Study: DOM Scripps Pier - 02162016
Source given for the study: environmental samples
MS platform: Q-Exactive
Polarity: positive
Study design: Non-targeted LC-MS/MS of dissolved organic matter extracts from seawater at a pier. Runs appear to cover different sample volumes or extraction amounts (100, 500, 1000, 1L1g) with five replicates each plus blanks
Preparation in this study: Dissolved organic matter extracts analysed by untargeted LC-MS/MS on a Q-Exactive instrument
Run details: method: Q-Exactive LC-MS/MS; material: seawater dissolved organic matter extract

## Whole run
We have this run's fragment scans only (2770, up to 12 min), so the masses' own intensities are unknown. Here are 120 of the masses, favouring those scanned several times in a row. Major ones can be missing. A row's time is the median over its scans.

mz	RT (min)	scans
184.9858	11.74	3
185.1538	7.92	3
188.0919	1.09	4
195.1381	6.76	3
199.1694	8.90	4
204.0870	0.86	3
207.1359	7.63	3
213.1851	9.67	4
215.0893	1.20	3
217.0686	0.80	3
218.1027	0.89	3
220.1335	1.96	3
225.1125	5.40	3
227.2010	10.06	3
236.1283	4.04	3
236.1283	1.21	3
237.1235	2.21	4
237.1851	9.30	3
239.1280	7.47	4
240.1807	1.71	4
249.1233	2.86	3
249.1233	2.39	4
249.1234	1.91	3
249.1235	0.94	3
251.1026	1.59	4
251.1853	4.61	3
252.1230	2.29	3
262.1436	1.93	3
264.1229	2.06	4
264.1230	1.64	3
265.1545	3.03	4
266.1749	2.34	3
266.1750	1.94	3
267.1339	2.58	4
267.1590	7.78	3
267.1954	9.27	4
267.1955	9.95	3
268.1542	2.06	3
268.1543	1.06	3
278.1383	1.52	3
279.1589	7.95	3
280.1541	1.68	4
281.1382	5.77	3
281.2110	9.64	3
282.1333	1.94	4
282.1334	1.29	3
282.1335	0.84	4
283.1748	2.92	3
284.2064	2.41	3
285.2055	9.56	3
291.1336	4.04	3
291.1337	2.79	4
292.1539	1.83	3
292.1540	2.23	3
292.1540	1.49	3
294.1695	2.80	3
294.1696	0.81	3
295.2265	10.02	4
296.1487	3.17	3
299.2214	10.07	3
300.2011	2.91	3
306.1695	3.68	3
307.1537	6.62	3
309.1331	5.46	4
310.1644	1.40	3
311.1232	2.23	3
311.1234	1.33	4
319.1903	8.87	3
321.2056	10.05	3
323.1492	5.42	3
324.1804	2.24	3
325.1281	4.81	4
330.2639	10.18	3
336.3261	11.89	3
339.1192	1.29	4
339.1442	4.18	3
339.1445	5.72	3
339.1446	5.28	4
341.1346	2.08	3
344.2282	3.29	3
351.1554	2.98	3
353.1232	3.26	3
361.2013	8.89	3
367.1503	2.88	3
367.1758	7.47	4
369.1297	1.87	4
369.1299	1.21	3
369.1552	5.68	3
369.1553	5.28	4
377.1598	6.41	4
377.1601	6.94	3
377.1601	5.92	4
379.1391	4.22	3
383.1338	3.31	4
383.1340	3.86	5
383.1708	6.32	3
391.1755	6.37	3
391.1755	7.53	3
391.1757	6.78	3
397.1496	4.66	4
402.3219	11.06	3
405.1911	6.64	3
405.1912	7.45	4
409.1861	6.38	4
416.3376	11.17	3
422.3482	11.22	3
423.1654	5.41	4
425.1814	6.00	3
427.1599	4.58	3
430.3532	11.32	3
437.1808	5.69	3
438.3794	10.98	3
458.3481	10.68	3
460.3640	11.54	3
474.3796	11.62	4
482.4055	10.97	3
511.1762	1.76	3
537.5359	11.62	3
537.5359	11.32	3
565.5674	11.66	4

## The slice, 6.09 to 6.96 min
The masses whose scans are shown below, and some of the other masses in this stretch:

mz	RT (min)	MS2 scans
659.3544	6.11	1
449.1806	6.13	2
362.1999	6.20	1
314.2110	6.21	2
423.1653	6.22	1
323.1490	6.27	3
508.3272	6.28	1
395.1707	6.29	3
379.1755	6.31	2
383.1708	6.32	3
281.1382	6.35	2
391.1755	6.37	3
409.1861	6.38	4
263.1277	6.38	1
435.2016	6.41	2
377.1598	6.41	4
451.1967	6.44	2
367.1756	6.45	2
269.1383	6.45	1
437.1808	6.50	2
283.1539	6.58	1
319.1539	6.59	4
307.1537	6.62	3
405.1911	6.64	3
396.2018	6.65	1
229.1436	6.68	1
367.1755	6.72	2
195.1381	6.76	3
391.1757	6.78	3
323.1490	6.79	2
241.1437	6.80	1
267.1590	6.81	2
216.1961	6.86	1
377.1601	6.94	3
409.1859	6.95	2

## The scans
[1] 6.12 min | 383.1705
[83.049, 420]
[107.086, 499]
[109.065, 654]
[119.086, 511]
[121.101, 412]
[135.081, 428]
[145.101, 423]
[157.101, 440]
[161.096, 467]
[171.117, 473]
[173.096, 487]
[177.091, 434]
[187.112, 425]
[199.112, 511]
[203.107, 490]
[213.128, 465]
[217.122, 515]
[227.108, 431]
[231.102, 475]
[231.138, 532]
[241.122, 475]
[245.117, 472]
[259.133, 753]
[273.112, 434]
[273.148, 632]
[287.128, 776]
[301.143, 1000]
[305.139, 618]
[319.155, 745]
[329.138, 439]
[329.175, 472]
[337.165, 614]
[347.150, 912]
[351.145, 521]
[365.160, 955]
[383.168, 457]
C19H27O8+; most likely C19H26O8 as [M+H]+. No structure assigned.
Annotated peaks:
383.168 = C19H27O8+ (precursor)
365.160 = C19H25O7+ (H2O lost)
351.145 = C18H23O7+ (CH4O lost)
347.150 = C19H23O6+ (2 H2O lost)
337.165 = C18H25O6+ (CH2O2 lost)
329.138 = C19H21O5+ (3 H2O lost)
319.155 = C18H23O5+ (CH2O2 + H2O lost)
305.139 = C17H21O5+ (C2H6O3 lost)
301.143 = C18H21O4+
287.128 = C17H19O4+
273.148 = C17H21O3+
273.112 = C16H17O4+
259.133 = C16H19O3+
245.117 = C15H17O3+
241.122 = C16H17O2+
231.138 = C15H19O2+
231.102 = C14H15O3+
217.122 = C14H17O2+
213.128 = C15H17O+
203.107 = C13H15O2+
199.112 = C14H15O+
187.112 = C13H15O+
177.091 = C11H13O2+
173.096 = C12H13O+
171.117 = C13H15+
161.096 = C11H13O+
157.101 = C12H13+
145.101 = C11H13+
135.081 = C9H11O+
121.101 = C9H13+
119.086 = C9H11+
109.065 = C7H9O+
107.086 = C8H11+
83.049 = C5H7O+

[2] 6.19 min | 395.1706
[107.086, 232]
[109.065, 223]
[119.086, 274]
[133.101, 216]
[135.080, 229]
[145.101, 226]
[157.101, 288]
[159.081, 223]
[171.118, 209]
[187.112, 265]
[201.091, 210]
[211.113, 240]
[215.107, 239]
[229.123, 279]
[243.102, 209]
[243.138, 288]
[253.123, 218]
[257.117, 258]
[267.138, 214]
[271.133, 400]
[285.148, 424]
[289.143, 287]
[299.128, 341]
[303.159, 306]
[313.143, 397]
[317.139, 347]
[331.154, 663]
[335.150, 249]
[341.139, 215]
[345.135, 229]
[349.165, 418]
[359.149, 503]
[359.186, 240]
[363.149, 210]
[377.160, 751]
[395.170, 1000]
C20H27O8+; most likely C20H26O8 as [M+H]+. No structure assigned.
Annotated peaks:
395.170 = C20H27O8+ (precursor)
377.160 = C20H25O7+ (H2O lost)
359.149 = C20H23O6+ (2 H2O lost)
349.165 = C19H25O6+ (CH2O2 lost)
345.135 = C19H21O6+
341.139 = C20H21O5+ (3 H2O lost)
335.150 = C18H23O6+ (C2H4O2 lost)
331.154 = C19H23O5+ (CH2O2 + H2O lost)
317.139 = C18H21O5+ (C2H6O3 lost)
313.143 = C19H21O4+
303.159 = C18H23O4+ (C2H4O4 lost)
299.128 = C18H19O4+
289.143 = C17H21O4+
285.148 = C18H21O3+
271.133 = C17H19O3+
267.138 = C18H19O2+
257.117 = C16H17O3+
253.123 = C17H17O2+
243.138 = C16H19O2+
243.102 = C15H15O3+
229.123 = C15H17O2+
215.107 = C14H15O2+
211.113 = C15H15O+
201.091 = C13H13O2+
187.112 = C13H15O+
171.118 = C13H15+
159.081 = C11H11O+
157.101 = C12H13+
145.101 = C11H13+
135.080 = C9H11O+
133.101 = C10H13+
119.086 = C9H11+
109.065 = C7H9O+
107.086 = C8H11+

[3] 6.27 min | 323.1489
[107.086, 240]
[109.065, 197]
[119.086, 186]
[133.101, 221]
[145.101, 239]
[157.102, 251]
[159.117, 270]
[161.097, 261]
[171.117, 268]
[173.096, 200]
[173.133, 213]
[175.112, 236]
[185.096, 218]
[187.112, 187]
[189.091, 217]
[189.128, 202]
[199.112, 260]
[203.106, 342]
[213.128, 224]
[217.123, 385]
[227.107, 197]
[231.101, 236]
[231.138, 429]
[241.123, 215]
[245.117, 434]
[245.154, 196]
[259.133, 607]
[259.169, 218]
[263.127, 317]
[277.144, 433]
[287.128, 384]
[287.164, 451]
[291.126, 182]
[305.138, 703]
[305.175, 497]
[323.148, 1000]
C17H23O6+; most likely C17H22O6 as [M+H]+. No structure assigned.
Annotated peaks:
323.148 = C17H23O6+ (precursor)
305.138 = C17H21O5+ (H2O lost)
287.128 = C17H19O4+ (2 H2O lost)
277.144 = C16H21O4+ (CH2O2 lost)
263.127 = C15H19O4+ (C2H4O2 lost)
259.133 = C16H19O3+ (CH2O2 + H2O lost)
245.154 = C16H21O2+ (CH2O4 lost)
245.117 = C15H17O3+ (C2H6O3 lost)
241.123 = C16H17O2+
231.138 = C15H19O2+ (C2H4O4 lost)
231.101 = C14H15O3+ (C3H8O3 lost)
227.107 = C15H15O2+
217.123 = C14H17O2+
213.128 = C15H17O+
203.106 = C13H15O2+
199.112 = C14H15O+
189.128 = C13H17O+
189.091 = C12H13O2+
187.112 = C13H15O+
185.096 = C13H13O+
175.112 = C12H15O+
173.133 = C13H17+
173.096 = C12H13O+
171.117 = C13H15+
161.097 = C11H13O+
159.117 = C12H15+
157.102 = C12H13+
145.101 = C11H13+
133.101 = C10H13+
119.086 = C9H11+
109.065 = C7H9O+
107.086 = C8H11+

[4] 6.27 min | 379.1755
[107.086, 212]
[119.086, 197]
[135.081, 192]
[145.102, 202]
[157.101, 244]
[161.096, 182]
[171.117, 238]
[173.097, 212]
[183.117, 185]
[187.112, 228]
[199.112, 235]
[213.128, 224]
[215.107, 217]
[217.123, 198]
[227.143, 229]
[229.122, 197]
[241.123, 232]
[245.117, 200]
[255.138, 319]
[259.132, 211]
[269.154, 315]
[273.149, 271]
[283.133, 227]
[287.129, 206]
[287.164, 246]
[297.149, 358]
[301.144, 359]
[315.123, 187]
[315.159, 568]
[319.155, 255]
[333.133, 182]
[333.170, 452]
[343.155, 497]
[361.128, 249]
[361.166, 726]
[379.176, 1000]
C20H27O7+; most likely C20H26O7 as [M+H]+. No structure assigned.
Annotated peaks:
379.176 = C20H27O7+ (precursor)
361.166 = C20H25O6+ (H2O lost)
343.155 = C20H23O5+ (2 H2O lost)
333.170 = C19H25O5+ (CH2O2 lost)
333.133 = C18H21O6+ (C2H6O lost)
319.155 = C18H23O5+ (C2H4O2 lost)
315.159 = C19H23O4+ (CH2O2 + H2O lost)
315.123 = C18H19O5+
301.144 = C18H21O4+ (C2H6O3 lost)
297.149 = C19H21O3+
287.164 = C18H23O3+ (C2H4O4 lost)
287.129 = C17H19O4+ (C3H8O3 lost)
283.133 = C18H19O3+
273.149 = C17H21O3+
269.154 = C18H21O2+
255.138 = C17H19O2+
245.117 = C15H17O3+
241.123 = C16H17O2+
229.122 = C15H17O2+
227.143 = C16H19O+
217.123 = C14H17O2+
215.107 = C14H15O2+
213.128 = C15H17O+
199.112 = C14H15O+
187.112 = C13H15O+
183.117 = C14H15+
173.097 = C12H13O+
171.117 = C13H15+
161.096 = C11H13O+
157.101 = C12H13+
145.102 = C11H13+
135.081 = C9H11O+
119.086 = C9H11+
107.086 = C8H11+

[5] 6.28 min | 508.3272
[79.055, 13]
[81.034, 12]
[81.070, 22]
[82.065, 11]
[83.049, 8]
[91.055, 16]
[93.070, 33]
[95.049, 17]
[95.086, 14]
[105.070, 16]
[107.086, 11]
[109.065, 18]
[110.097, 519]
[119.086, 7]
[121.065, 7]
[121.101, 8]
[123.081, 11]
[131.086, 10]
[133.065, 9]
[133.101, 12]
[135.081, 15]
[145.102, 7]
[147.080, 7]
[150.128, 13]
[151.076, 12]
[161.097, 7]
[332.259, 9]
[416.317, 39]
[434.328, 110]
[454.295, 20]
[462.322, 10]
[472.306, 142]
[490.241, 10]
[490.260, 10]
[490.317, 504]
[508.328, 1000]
The ion is C28H46NO7+.
Annotated peaks:
508.328 = C28H46NO7+ (precursor)
490.317 = C28H44NO6+ (H2O lost)
472.306 = C28H42NO5+ (2 H2O lost)
434.328 = C26H44NO4+ (C2H2O3 lost)
416.317 = C26H42NO3+ (C2H4O4 lost)
110.097 = C7H12N+
93.070 = C7H9+
81.070 = C6H9+

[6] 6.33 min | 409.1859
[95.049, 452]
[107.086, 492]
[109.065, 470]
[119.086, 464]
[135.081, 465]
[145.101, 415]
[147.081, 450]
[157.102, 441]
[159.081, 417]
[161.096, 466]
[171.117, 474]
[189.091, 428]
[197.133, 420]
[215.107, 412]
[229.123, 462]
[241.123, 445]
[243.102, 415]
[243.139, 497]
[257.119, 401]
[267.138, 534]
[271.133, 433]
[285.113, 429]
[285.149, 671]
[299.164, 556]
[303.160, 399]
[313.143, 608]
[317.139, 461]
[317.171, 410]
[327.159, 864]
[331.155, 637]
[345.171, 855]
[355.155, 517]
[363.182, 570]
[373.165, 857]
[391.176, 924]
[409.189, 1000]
C21H29O8+; most likely C21H28O8 as [M+H]+. No structure assigned.
Annotated peaks:
409.189 = C21H29O8+ (precursor)
391.176 = C21H27O7+ (H2O lost)
373.165 = C21H25O6+ (2 H2O lost)
363.182 = C20H27O6+ (CH2O2 lost)
355.155 = C21H23O5+ (3 H2O lost)
345.171 = C20H25O5+ (CH2O2 + H2O lost)
331.155 = C19H23O5+ (C2H6O3 lost)
327.159 = C20H23O4+
317.139 = C18H21O5+ (C3H8O3 lost)
313.143 = C19H21O4+
303.160 = C18H23O4+
299.164 = C19H23O3+
285.149 = C18H21O3+
271.133 = C17H19O3+
267.138 = C18H19O2+
243.139 = C16H19O2+
243.102 = C15H15O3+
241.123 = C16H17O2+
229.123 = C15H17O2+
215.107 = C14H15O2+
197.133 = C15H17+
189.091 = C12H13O2+
171.117 = C13H15+
161.096 = C11H13O+
159.081 = C11H11O+
157.102 = C12H13+
147.081 = C10H11O+
145.101 = C11H13+
135.081 = C9H11O+
119.086 = C9H11+
109.065 = C7H9O+
107.086 = C8H11+
95.049 = C6H7O+

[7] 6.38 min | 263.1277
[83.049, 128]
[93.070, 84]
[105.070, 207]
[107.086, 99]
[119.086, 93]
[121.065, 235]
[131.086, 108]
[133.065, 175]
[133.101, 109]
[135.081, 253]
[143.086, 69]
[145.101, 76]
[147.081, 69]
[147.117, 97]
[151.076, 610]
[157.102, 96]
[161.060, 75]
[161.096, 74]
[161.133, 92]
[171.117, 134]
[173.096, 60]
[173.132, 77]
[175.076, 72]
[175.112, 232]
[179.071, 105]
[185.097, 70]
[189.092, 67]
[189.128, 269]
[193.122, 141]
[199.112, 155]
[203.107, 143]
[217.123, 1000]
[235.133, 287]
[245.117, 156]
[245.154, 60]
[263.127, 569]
The ion is C15H19O4+.
Annotated peaks:
263.127 = C15H19O4+ (precursor)
245.117 = C15H17O3+ (H2O lost)
235.133 = C14H19O3+ (CO lost)
217.123 = C14H17O2+ (CH2O2 lost)
203.107 = C13H15O2+ (C2H4O2 lost)
199.112 = C14H15O+ (CH2O2 + H2O lost)
193.122 = C12H17O2+ (C3H2O2 lost)
189.128 = C13H17O+ (C2H2O3 lost)
189.092 = C12H13O2+ (C3H6O2 lost)
185.097 = C13H13O+ (C2H6O3 lost)
179.071 = C10H11O3+ (C5H8O lost)
175.112 = C12H15O+ (C3H4O3 lost)
175.076 = C11H11O2+ (C4H8O2 lost)
173.132 = C13H17+ (C2H2O4 lost)
173.096 = C12H13O+ (C3H6O3 lost)
171.117 = C13H15+ (C2H4O4 lost)
161.133 = C12H17+
161.096 = C11H13O+
161.060 = C10H9O2+
157.102 = C12H13+
151.076 = C9H11O2+
147.117 = C11H15+
147.081 = C10H11O+
145.101 = C11H13+
143.086 = C11H11+
135.081 = C9H11O+
133.101 = C10H13+
133.065 = C9H9O+
131.086 = C10H11+
121.065 = C8H9O+
119.086 = C9H11+
107.086 = C8H11+
105.070 = C8H9+
93.070 = C7H9+
83.049 = C5H7O+

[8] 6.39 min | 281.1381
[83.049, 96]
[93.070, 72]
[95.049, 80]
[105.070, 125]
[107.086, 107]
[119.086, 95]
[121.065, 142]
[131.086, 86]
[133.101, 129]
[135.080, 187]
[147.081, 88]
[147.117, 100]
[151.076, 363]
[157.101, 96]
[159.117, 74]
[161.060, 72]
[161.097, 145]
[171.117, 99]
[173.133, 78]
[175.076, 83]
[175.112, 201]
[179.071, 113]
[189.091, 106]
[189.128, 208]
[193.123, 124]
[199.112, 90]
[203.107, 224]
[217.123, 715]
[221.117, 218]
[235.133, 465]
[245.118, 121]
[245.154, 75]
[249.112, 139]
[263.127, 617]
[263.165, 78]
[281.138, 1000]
The ion is C15H21O5+.
Annotated peaks:
281.138 = C15H21O5+ (precursor)
263.127 = C15H19O4+ (H2O lost)
249.112 = C14H17O4+ (CH4O lost)
245.118 = C15H17O3+ (2 H2O lost)
235.133 = C14H19O3+ (CH2O2 lost)
221.117 = C13H17O3+ (C2H4O2 lost)
217.123 = C14H17O2+ (CH2O2 + H2O lost)
203.107 = C13H15O2+ (C2H6O3 lost)
199.112 = C14H15O+
193.123 = C12H17O2+ (C3H4O3 lost)
189.128 = C13H17O+ (C2H4O4 lost)
189.091 = C12H13O2+ (C3H8O3 lost)
179.071 = C10H11O3+
175.112 = C12H15O+
175.076 = C11H11O2+
173.133 = C13H17+
171.117 = C13H15+
161.097 = C11H13O+
161.060 = C10H9O2+
159.117 = C12H15+
157.101 = C12H13+
151.076 = C9H11O2+
147.117 = C11H15+
147.081 = C10H11O+
135.080 = C9H11O+
133.101 = C10H13+
131.086 = C10H11+
121.065 = C8H9O+
119.086 = C9H11+
107.086 = C8H11+
105.070 = C8H9+
95.049 = C6H7O+
93.070 = C7H9+
83.049 = C5H7O+

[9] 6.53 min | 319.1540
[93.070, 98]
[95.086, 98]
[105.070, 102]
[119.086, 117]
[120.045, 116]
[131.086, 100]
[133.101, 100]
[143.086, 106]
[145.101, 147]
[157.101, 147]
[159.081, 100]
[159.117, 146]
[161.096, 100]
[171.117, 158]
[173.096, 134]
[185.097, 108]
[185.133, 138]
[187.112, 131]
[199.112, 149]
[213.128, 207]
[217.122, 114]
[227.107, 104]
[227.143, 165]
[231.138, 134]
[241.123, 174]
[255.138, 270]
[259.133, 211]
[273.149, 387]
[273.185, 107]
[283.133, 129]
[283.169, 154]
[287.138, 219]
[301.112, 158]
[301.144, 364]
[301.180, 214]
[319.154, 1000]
The ion is C18H23O5+.
Annotated peaks:
319.154 = C18H23O5+ (precursor)
301.144 = C18H21O4+ (H2O lost)
283.133 = C18H19O3+ (2 H2O lost)
273.149 = C17H21O3+ (CH2O2 lost)
259.133 = C16H19O3+ (C2H4O2 lost)
255.138 = C17H19O2+ (CH2O2 + H2O lost)
241.123 = C16H17O2+ (C2H6O3 lost)
231.138 = C15H19O2+ (C3H4O3 lost)
227.143 = C16H19O+ (C2H4O4 lost)
227.107 = C15H15O2+ (C3H8O3 lost)
217.122 = C14H17O2+
213.128 = C15H17O+
199.112 = C14H15O+
187.112 = C13H15O+
185.133 = C14H17+
185.097 = C13H13O+
173.096 = C12H13O+
171.117 = C13H15+
161.096 = C11H13O+
159.117 = C12H15+
159.081 = C11H11O+
157.101 = C12H13+
145.101 = C11H13+
143.086 = C11H11+
133.101 = C10H13+
131.086 = C10H11+
119.086 = C9H11+
105.070 = C8H9+
95.086 = C7H11+
93.070 = C7H9+

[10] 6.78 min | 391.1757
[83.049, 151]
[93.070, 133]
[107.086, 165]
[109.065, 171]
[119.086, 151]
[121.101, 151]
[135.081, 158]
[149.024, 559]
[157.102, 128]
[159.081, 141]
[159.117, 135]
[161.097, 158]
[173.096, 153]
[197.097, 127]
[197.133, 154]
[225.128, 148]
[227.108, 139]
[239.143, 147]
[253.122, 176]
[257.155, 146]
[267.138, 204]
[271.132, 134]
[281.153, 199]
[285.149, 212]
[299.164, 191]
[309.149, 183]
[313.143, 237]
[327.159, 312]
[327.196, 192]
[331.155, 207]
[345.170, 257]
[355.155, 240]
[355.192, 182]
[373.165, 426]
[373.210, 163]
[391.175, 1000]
C21H27O7+; most likely C21H26O7 as [M+H]+. No structure assigned.
Annotated peaks:
391.175 = C21H27O7+ (precursor)
373.165 = C21H25O6+ (H2O lost)
355.155 = C21H23O5+ (2 H2O lost)
345.170 = C20H25O5+ (CH2O2 lost)
331.155 = C19H23O5+ (C2H4O2 lost)
327.159 = C20H23O4+ (CH2O2 + H2O lost)
313.143 = C19H21O4+ (C2H6O3 lost)
309.149 = C20H21O3+
299.164 = C19H23O3+ (C2H4O4 lost)
285.149 = C18H21O3+
281.153 = C19H21O2+
271.132 = C17H19O3+
267.138 = C18H19O2+
257.155 = C17H21O2+
253.122 = C17H17O2+
239.143 = C17H19O+
227.108 = C15H15O2+
225.128 = C16H17O+
197.133 = C15H17+
197.097 = C14H13O+
173.096 = C12H13O+
161.097 = C11H13O+
159.117 = C12H15+
159.081 = C11H11O+
157.102 = C12H13+
149.024 = C8H5O3+
135.081 = C9H11O+
121.101 = C9H13+
119.086 = C9H11+
109.065 = C7H9O+
107.086 = C8H11+
93.070 = C7H9+
83.049 = C5H7O+

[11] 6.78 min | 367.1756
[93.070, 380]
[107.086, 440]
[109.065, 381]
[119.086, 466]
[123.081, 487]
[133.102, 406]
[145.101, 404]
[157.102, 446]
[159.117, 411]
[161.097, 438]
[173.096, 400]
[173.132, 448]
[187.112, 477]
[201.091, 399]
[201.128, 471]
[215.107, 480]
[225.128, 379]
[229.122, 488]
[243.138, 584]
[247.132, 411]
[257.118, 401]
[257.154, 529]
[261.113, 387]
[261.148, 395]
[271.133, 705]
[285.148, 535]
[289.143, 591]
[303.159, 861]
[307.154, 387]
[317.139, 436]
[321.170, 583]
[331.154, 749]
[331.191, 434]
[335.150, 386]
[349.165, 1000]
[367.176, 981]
C19H27O7+; most likely C19H26O7 as [M+H]+. No structure assigned.
Annotated peaks:
367.176 = C19H27O7+ (precursor)
349.165 = C19H25O6+ (H2O lost)
335.150 = C18H23O6+ (CH4O lost)
331.154 = C19H23O5+ (2 H2O lost)
321.170 = C18H25O5+ (CH2O2 lost)
317.139 = C18H21O5+
307.154 = C17H23O5+ (C2H4O2 lost)
303.159 = C18H23O4+ (CH2O2 + H2O lost)
289.143 = C17H21O4+ (C2H6O3 lost)
285.148 = C18H21O3+
271.133 = C17H19O3+
261.148 = C16H21O3+
261.113 = C15H17O4+
257.154 = C17H21O2+
257.118 = C16H17O3+
247.132 = C15H19O3+
243.138 = C16H19O2+
229.122 = C15H17O2+
225.128 = C16H17O+
215.107 = C14H15O2+
201.128 = C14H17O+
201.091 = C13H13O2+
187.112 = C13H15O+
173.132 = C13H17+
173.096 = C12H13O+
161.097 = C11H13O+
159.117 = C12H15+
157.102 = C12H13+
145.101 = C11H13+
133.102 = C10H13+
123.081 = C8H11O+
119.086 = C9H11+
109.065 = C7H9O+
107.086 = C8H11+
93.070 = C7H9+
Ranked candidates for C19H26O7 [M+H]+:
Longilactone, CC1=CC(=O)C(O)C2(C)C1C(O)C1OC(=O)C3C(C)C(O)C(O)C2C13C (0.19)
something else (0.81)

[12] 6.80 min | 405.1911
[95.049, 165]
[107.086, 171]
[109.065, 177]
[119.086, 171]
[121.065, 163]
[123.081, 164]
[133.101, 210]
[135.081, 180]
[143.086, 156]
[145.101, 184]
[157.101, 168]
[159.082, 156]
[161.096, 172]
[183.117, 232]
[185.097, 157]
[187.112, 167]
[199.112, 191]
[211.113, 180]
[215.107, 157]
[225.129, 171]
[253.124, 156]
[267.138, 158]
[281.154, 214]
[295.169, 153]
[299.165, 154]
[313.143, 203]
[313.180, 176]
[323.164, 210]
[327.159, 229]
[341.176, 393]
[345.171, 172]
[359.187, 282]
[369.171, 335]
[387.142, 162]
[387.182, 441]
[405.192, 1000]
C22H29O7+; most likely C22H28O7 as [M+H]+. No structure assigned.
Annotated peaks:
405.192 = C22H29O7+ (precursor)
387.182 = C22H27O6+ (H2O lost)
369.171 = C22H25O5+ (2 H2O lost)
359.187 = C21H27O5+ (CH2O2 lost)
345.171 = C20H25O5+ (C2H4O2 lost)
341.176 = C21H25O4+ (CH2O2 + H2O lost)
327.159 = C20H23O4+ (C2H6O3 lost)
323.164 = C21H23O3+
313.180 = C20H25O3+ (C2H4O4 lost)
313.143 = C19H21O4+ (C3H8O3 lost)
299.165 = C19H23O3+
295.169 = C20H23O2+
281.154 = C19H21O2+
267.138 = C18H19O2+
225.129 = C16H17O+
215.107 = C14H15O2+
211.113 = C15H15O+
199.112 = C14H15O+
187.112 = C13H15O+
185.097 = C13H13O+
183.117 = C14H15+
161.096 = C11H13O+
159.082 = C11H11O+
157.101 = C12H13+
145.101 = C11H13+
143.086 = C11H11+
135.081 = C9H11O+
133.101 = C10H13+
123.081 = C8H11O+
121.065 = C8H9O+
119.086 = C9H11+
109.065 = C7H9O+
107.086 = C8H11+
95.049 = C6H7O+

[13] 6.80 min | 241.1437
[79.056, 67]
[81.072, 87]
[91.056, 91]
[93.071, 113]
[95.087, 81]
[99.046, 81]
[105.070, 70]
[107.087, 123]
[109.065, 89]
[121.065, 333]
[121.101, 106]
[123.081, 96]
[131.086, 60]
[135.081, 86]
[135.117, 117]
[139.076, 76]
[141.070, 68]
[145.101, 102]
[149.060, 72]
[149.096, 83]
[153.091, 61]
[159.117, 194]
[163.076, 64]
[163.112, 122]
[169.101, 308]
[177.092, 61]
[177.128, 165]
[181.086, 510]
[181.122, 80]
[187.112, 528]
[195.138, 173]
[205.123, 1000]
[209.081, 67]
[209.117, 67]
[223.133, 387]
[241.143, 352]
C13H21O4+; most likely C13H20O4 as [M+H]+. No structure assigned.
Annotated peaks:
241.143 = C13H21O4+ (precursor)
223.133 = C13H19O3+ (H2O lost)
209.117 = C12H17O3+ (CH4O lost)
205.123 = C13H17O2+ (2 H2O lost)
195.138 = C12H19O2+ (CH2O2 lost)
187.112 = C13H15O+ (3 H2O lost)
181.122 = C11H17O2+ (C2H4O2 lost)
181.086 = C10H13O3+ (C3H8O lost)
177.128 = C12H17O+ (CH2O2 + H2O lost)
177.092 = C11H13O2+
169.101 = C13H13+
163.112 = C11H15O+ (C2H6O3 lost)
163.076 = C10H11O2+
159.117 = C12H15+
153.091 = C9H13O2+ (C4H8O2 lost)
149.096 = C10H13O+ (C3H8O3 lost)
145.101 = C11H13+
141.070 = C11H9+
139.076 = C8H11O2+
135.117 = C10H15+
135.081 = C9H11O+
131.086 = C10H11+
123.081 = C8H11O+
121.101 = C9H13+
121.065 = C8H9O+
109.065 = C7H9O+
105.070 = C8H9+

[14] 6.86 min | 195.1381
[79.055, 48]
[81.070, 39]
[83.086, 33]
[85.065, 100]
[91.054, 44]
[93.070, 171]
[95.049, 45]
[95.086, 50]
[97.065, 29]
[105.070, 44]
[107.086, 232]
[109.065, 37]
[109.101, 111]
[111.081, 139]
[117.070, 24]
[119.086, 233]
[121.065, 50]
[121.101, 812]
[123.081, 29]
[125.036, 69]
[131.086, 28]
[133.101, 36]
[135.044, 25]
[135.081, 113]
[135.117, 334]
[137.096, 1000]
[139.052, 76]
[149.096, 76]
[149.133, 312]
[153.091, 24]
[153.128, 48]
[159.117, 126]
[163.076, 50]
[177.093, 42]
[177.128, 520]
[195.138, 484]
The ion is C12H19O2+.
Annotated peaks:
195.138 = C12H19O2+ (precursor)
177.128 = C12H17O+ (H2O lost)
159.117 = C12H15+ (2 H2O lost)
153.128 = C10H17O+ (C2H2O lost)
149.133 = C11H17+ (CH2O2 lost)
149.096 = C10H13O+ (C2H6O lost)
137.096 = C9H13O+ (C3H6O lost)
135.117 = C10H15+ (C2H4O2 lost)
135.081 = C9H11O+ (C3H8O lost)
121.101 = C9H13+ (C3H6O2 lost)
121.065 = C8H9O+ (C4H10O lost)
119.086 = C9H11+ (C3H8O2 lost)
111.081 = C7H11O+ (C5H8O lost)
109.101 = C8H13+ (C4H6O2 lost)
107.086 = C8H11+ (C4H8O2 lost)
105.070 = C8H9+ (C4H10O2 lost)
95.086 = C7H11+
95.049 = C6H7O+
93.070 = C7H9+
91.054 = C7H7+
85.065 = C5H9O+
79.055 = C6H7+

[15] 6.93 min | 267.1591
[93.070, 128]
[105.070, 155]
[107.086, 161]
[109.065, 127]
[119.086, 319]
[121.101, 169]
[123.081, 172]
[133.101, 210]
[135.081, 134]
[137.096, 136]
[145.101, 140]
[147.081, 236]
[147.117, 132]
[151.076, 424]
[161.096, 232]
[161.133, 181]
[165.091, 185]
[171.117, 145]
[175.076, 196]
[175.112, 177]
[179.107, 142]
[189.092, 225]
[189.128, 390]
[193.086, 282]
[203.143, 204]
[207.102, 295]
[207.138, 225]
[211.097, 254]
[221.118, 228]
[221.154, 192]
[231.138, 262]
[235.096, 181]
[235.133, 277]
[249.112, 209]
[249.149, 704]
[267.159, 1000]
The ion is C15H23O4+.
Annotated peaks:
267.159 = C15H23O4+ (precursor)
249.149 = C15H21O3+ (H2O lost)
235.133 = C14H19O3+ (CH4O lost)
231.138 = C15H19O2+ (2 H2O lost)
221.154 = C14H21O2+ (CH2O2 lost)
221.118 = C13H17O3+ (C2H6O lost)
211.097 = C11H15O4+ (C4H8 lost)
207.138 = C13H19O2+ (C2H4O2 lost)
207.102 = C12H15O3+ (C3H8O lost)
203.143 = C14H19O+ (CH2O2 + H2O lost)
193.086 = C11H13O3+ (C4H10O lost)
189.128 = C13H17O+ (C2H6O3 lost)
189.092 = C12H13O2+
179.107 = C11H15O2+ (C4H8O2 lost)
175.112 = C12H15O+ (C3H8O3 lost)
171.117 = C13H15+
165.091 = C10H13O2+
161.133 = C12H17+
161.096 = C11H13O+
151.076 = C9H11O2+
147.117 = C11H15+
147.081 = C10H11O+
145.101 = C11H13+
137.096 = C9H13O+
135.081 = C9H11O+
133.101 = C10H13+
123.081 = C8H11O+
121.101 = C9H13+
119.086 = C9H11+
109.065 = C7H9O+
107.086 = C8H11+
105.070 = C8H9+
93.070 = C7H9+

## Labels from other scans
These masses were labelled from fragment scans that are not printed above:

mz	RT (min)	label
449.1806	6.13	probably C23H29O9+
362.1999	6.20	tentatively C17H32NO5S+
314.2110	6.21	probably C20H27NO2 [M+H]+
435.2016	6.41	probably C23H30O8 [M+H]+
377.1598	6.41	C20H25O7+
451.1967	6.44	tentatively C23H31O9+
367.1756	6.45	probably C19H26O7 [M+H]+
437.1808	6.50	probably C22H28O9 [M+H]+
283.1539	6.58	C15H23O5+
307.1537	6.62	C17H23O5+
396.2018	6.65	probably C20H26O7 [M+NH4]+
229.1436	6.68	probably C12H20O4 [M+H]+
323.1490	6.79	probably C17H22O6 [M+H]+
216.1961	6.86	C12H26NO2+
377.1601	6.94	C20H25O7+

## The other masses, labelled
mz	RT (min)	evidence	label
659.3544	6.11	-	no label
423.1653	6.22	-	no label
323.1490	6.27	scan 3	probably C17H22O6 [M+H]+
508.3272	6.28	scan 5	C28H46NO7+
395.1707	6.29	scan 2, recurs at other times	probably C20H26O8 [M+H]+ (perhaps background, or a peak's tail)
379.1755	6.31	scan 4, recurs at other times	probably C20H26O7 [M+H]+ (perhaps background, or a peak's tail)
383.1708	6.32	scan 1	probably C19H26O8 [M+H]+
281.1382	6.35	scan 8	C15H21O5+
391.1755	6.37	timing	probably [M+H-H2O]+ of the molecule that gives 409.1861 (C21H28O8)
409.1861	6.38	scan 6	probably C21H28O8 [M+H]+
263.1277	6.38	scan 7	C15H19O4+
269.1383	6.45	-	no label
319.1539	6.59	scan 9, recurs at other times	C18H23O5+ (perhaps background, or a peak's tail)
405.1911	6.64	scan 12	probably C22H28O7 [M+H]+
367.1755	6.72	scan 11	probably C19H26O7 [M+H]+
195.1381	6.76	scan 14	C12H19O2+
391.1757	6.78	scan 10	probably C21H26O7 [M+H]+
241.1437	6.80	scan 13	probably C13H20O4 [M+H]+
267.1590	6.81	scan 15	C15H23O4+
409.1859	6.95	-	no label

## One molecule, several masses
- At 6.38 min, 2 masses probably come from one molecule, C21H28O8: 409.1861 [M+H]+ and 391.1755 [M+H-H2O]+.